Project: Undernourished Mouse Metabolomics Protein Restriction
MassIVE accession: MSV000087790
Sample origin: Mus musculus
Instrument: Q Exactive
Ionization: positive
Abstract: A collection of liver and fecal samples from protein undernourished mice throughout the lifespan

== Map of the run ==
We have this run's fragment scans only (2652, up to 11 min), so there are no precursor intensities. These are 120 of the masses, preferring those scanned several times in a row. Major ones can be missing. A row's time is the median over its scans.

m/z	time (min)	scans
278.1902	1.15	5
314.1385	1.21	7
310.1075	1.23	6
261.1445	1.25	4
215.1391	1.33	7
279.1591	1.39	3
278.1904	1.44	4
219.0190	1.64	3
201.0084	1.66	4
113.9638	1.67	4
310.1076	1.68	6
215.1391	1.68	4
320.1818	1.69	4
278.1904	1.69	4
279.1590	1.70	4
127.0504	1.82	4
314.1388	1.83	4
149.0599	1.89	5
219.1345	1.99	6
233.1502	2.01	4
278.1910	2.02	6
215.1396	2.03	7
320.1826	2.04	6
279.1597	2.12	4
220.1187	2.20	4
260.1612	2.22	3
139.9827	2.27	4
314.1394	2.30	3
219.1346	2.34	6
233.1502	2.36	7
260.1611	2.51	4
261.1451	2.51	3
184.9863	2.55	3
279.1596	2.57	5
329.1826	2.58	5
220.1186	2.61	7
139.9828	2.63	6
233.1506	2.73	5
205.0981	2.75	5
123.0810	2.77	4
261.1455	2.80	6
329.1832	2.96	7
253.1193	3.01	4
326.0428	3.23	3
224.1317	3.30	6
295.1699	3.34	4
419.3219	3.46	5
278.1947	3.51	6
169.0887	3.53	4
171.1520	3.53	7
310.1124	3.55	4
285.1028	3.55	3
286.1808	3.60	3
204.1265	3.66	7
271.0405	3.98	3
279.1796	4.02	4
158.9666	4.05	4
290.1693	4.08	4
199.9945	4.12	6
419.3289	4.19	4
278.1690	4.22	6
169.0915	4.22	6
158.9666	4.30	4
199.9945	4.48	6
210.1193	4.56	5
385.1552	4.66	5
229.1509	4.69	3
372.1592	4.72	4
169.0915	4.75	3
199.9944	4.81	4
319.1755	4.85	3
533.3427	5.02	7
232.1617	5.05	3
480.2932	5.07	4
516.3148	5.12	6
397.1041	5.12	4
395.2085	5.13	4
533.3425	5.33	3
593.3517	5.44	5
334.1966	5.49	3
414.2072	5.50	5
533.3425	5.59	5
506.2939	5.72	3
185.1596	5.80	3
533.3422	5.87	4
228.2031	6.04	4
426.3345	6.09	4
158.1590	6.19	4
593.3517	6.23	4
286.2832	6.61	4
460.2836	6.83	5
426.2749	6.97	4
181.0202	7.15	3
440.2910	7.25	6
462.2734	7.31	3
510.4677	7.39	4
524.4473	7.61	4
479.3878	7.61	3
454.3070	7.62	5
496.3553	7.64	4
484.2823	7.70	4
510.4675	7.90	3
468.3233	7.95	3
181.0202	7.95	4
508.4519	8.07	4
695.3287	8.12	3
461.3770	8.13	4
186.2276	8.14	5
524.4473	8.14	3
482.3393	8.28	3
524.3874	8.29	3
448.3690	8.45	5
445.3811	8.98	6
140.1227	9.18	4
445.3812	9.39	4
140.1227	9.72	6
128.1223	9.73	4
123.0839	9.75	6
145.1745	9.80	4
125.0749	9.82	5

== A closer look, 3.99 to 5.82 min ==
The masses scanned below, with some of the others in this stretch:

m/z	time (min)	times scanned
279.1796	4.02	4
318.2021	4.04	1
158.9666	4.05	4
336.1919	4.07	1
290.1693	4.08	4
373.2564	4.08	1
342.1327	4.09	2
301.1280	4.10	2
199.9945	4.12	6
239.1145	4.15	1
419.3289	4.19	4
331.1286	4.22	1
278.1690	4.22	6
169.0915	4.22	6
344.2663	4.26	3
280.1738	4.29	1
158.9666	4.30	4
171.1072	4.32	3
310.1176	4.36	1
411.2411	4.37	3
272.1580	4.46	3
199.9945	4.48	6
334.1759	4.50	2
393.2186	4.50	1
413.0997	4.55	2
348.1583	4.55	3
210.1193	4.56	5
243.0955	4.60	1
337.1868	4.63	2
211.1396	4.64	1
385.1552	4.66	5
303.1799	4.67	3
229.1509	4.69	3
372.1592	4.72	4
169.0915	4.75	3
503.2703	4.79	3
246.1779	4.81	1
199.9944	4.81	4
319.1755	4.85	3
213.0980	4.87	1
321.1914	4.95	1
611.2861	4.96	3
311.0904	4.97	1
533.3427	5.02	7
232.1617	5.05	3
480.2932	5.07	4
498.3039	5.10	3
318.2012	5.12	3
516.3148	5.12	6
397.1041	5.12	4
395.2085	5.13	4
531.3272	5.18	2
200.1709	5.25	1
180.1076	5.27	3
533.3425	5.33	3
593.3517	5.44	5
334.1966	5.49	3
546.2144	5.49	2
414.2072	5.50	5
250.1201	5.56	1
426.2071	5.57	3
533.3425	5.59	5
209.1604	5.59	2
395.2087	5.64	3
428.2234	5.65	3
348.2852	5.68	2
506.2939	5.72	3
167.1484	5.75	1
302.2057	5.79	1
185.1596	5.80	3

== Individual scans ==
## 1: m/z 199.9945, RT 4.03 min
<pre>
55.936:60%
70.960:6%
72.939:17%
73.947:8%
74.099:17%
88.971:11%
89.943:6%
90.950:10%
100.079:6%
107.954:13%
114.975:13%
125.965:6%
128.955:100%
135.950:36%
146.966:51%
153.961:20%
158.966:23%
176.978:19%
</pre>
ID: Likely inorganic or metal-containing ion. Estimated probability 0.80.

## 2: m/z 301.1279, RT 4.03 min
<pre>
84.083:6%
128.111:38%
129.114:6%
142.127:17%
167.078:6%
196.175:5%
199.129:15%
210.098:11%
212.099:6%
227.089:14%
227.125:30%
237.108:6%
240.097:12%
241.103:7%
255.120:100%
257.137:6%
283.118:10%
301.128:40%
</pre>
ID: Ion formula probably C14H21O7+. A better scan would help confirm this.

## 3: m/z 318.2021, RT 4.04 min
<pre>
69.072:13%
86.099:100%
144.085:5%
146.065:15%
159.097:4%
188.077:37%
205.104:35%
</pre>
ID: Ion formula probably C14H28N3O5+. A better scan would help confirm this. Much of the strong signal is not assigned to this ion.

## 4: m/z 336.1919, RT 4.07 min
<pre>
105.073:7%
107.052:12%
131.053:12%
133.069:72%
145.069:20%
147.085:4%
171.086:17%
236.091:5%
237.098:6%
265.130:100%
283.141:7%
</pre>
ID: Composition C17H26N3O4+; not identified further. A better scan would help confirm this. Much of the strong signal is not assigned to this ion.

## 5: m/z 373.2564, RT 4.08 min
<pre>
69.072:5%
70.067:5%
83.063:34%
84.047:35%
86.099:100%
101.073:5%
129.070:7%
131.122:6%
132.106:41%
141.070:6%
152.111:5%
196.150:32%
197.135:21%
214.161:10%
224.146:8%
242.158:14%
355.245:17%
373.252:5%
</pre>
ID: Losses from the precursor: H2O to 355.245. Small ions: 141.070 C11H9+, 129.070 C10H9+.

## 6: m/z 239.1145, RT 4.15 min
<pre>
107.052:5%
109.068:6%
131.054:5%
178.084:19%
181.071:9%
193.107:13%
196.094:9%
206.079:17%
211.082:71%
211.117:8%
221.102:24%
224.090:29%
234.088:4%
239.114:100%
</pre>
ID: Candidate ion formulas, none certain: C10H15N4O3+, score 0.30.

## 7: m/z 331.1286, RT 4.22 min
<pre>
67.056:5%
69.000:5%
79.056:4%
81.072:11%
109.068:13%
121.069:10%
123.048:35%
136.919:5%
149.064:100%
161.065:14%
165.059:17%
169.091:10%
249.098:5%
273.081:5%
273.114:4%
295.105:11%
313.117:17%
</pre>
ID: C18H20FN2OS+ fits the precursor's mass; [M+H]+ of C18H19FN2OS. Structure not assigned.

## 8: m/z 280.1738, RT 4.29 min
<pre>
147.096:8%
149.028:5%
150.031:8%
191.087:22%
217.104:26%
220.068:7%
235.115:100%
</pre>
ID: Losses from the precursor: C2H7N to 235.115. Candidate ion formulas, none certain: C16H26NOS+, score 0.43.

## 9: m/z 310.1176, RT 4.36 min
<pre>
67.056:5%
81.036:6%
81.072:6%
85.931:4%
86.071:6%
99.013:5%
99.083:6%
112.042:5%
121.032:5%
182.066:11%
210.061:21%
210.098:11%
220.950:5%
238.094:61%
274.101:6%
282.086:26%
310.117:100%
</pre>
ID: Losses from the precursor: C2H4 to 282.086. Small ions: 86.071 C3H8N3+. Candidate ion formulas, none certain: C15H18F2N3S+, score 0.55. Top candidate: [M+H]+ of C15H17F2N3S.

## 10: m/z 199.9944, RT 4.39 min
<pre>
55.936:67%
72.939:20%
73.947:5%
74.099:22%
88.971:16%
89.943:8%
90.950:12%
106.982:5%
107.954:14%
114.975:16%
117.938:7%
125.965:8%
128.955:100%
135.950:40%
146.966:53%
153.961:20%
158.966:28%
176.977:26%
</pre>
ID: Likely inorganic or metal-containing ion. Estimated probability 0.80.

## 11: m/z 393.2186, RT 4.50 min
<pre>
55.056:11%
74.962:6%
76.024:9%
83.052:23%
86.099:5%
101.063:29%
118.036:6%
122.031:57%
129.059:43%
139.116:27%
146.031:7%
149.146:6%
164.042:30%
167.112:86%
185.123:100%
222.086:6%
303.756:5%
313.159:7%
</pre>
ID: Ion formula probably C24H29N2O3+. Another ion of the same compound would help confirm this. Much of the strong signal is not assigned to this ion.

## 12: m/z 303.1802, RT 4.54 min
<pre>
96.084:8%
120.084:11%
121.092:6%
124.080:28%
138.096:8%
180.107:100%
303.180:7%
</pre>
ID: Ion formula probably C15H27O6+. A better scan would help confirm this. Much of the strong signal is not assigned to this ion.

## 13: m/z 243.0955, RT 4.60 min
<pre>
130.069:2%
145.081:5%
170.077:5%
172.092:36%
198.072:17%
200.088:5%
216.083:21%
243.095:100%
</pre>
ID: Losses from the precursor: HCN to 216.083, HNCO to 200.088.

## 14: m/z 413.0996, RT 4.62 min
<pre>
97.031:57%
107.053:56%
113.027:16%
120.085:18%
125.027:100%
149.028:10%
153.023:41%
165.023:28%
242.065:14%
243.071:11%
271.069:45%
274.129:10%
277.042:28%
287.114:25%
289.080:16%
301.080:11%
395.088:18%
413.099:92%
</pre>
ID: Losses from the precursor: H2O to 395.088. Candidate ion formulas, none certain: C18H22FN2O4S2+, score 0.89. Top candidate: [M+H]+ of C18H21FN2O4S2.

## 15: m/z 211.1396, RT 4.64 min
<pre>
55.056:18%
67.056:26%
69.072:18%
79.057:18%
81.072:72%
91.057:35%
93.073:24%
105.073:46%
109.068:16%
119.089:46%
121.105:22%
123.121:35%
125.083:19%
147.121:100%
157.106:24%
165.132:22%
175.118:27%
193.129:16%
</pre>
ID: Losses from the precursor: H2O to 193.129, 2 H2O to 175.118.

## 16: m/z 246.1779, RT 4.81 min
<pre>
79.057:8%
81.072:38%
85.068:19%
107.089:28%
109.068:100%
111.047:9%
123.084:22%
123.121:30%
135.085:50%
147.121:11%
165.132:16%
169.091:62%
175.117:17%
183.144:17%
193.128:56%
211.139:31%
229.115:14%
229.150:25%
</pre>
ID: Losses from the precursor: NH3 to 229.150, H2O + NH3 to 211.139.

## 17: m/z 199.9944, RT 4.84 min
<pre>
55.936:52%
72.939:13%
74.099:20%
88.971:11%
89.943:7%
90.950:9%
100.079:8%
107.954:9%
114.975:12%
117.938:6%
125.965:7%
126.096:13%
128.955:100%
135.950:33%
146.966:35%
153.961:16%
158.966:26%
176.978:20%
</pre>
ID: Likely inorganic or metal-containing ion. Estimated probability 0.80.

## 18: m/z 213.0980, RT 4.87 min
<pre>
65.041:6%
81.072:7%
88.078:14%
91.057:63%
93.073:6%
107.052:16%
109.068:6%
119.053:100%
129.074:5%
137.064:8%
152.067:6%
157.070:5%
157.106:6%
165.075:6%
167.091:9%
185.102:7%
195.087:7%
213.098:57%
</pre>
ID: Ion formula probably C8H13N4O3+. This spectrum alone may not be enough to confirm it. Much of the strong signal is not assigned to this ion.

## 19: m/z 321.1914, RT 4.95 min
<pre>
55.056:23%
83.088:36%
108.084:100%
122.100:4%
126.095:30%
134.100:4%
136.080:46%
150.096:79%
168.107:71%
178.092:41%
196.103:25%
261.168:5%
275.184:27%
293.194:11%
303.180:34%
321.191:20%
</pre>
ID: Losses from the precursor: H2O to 303.180, CH2O2 to 275.184.

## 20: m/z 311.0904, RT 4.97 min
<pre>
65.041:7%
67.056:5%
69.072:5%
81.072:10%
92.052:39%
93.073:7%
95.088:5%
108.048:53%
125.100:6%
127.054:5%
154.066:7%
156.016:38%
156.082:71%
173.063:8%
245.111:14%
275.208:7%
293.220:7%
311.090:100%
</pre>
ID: Small ions: 156.082 C11H10N+, 127.054 C10H7+.

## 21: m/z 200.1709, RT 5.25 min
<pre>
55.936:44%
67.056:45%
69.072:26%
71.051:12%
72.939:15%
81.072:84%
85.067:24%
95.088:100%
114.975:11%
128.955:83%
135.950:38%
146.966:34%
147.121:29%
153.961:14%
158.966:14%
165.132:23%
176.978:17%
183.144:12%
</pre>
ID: Losses from the precursor: NH3 to 183.144, H2O + NH3 to 165.132.

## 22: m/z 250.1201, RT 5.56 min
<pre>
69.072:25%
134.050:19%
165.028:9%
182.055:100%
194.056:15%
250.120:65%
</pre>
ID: Candidate ion formulas, none certain: C12H16N3O3+, score 0.11.

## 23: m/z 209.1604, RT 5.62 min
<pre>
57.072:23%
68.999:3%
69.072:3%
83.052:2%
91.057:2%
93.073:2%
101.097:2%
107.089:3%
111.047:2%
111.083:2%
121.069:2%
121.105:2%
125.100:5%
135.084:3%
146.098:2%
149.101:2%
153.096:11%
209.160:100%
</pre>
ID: Unknown.

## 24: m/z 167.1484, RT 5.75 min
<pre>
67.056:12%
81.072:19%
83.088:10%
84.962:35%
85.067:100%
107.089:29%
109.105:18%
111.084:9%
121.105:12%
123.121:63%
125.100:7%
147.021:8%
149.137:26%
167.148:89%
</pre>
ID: Losses from the precursor: H2O to 149.137, C2H6O to 121.105.

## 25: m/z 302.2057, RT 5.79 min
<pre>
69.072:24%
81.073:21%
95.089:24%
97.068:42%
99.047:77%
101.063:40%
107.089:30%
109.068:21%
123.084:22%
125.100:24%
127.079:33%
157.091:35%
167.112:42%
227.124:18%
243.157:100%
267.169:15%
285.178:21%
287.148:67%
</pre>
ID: Losses from the precursor: NH3 to 285.178, H2O + NH3 to 267.169.

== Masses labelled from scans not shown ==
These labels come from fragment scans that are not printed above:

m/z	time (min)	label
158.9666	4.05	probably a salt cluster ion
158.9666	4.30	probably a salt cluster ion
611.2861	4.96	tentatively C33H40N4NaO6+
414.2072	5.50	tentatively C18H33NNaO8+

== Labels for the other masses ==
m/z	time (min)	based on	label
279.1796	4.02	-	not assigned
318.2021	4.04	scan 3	tentatively C14H28N3O5+ (the spectrum may be mixed)
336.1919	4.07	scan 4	probably C17H26N3O4+ (the spectrum may be mixed)
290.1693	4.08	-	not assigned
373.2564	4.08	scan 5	not assigned
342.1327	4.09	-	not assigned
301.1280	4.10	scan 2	tentatively C14H21O7+
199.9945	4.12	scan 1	probably an inorganic or metal-containing ion
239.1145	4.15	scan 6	not assigned
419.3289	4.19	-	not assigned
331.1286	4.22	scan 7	probably C18H19FN2OS [M+H]+
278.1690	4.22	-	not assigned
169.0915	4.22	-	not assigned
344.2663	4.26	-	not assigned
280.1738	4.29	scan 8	not assigned
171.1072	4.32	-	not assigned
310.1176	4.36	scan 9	not assigned
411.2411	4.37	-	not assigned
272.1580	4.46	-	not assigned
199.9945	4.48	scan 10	probably an inorganic or metal-containing ion
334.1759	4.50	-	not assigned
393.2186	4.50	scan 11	tentatively C24H29N2O3+ (the spectrum may be mixed)
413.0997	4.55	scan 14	not assigned
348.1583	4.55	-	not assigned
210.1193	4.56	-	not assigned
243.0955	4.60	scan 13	not assigned
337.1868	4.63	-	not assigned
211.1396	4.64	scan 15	not assigned
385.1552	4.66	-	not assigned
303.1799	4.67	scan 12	tentatively C15H27O6+ (the spectrum may be mixed)
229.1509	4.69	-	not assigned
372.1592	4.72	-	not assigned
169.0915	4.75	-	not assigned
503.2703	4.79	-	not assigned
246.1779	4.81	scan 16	not assigned
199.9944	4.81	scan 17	probably an inorganic or metal-containing ion
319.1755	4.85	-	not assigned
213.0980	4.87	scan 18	tentatively C8H13N4O3+ (the spectrum may be mixed)
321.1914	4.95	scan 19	not assigned
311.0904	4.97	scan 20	not assigned
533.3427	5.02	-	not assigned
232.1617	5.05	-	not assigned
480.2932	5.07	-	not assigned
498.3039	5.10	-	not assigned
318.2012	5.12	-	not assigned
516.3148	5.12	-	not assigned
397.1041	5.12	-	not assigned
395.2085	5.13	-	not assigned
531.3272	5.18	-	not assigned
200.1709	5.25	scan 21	not assigned
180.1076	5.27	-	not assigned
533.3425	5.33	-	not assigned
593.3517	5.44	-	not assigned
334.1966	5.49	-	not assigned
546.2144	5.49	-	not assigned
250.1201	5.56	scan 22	not assigned
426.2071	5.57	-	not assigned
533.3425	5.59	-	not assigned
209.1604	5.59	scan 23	not assigned
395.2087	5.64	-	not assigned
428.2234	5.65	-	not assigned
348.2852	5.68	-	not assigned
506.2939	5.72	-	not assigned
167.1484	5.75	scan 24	not assigned
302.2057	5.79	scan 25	not assigned
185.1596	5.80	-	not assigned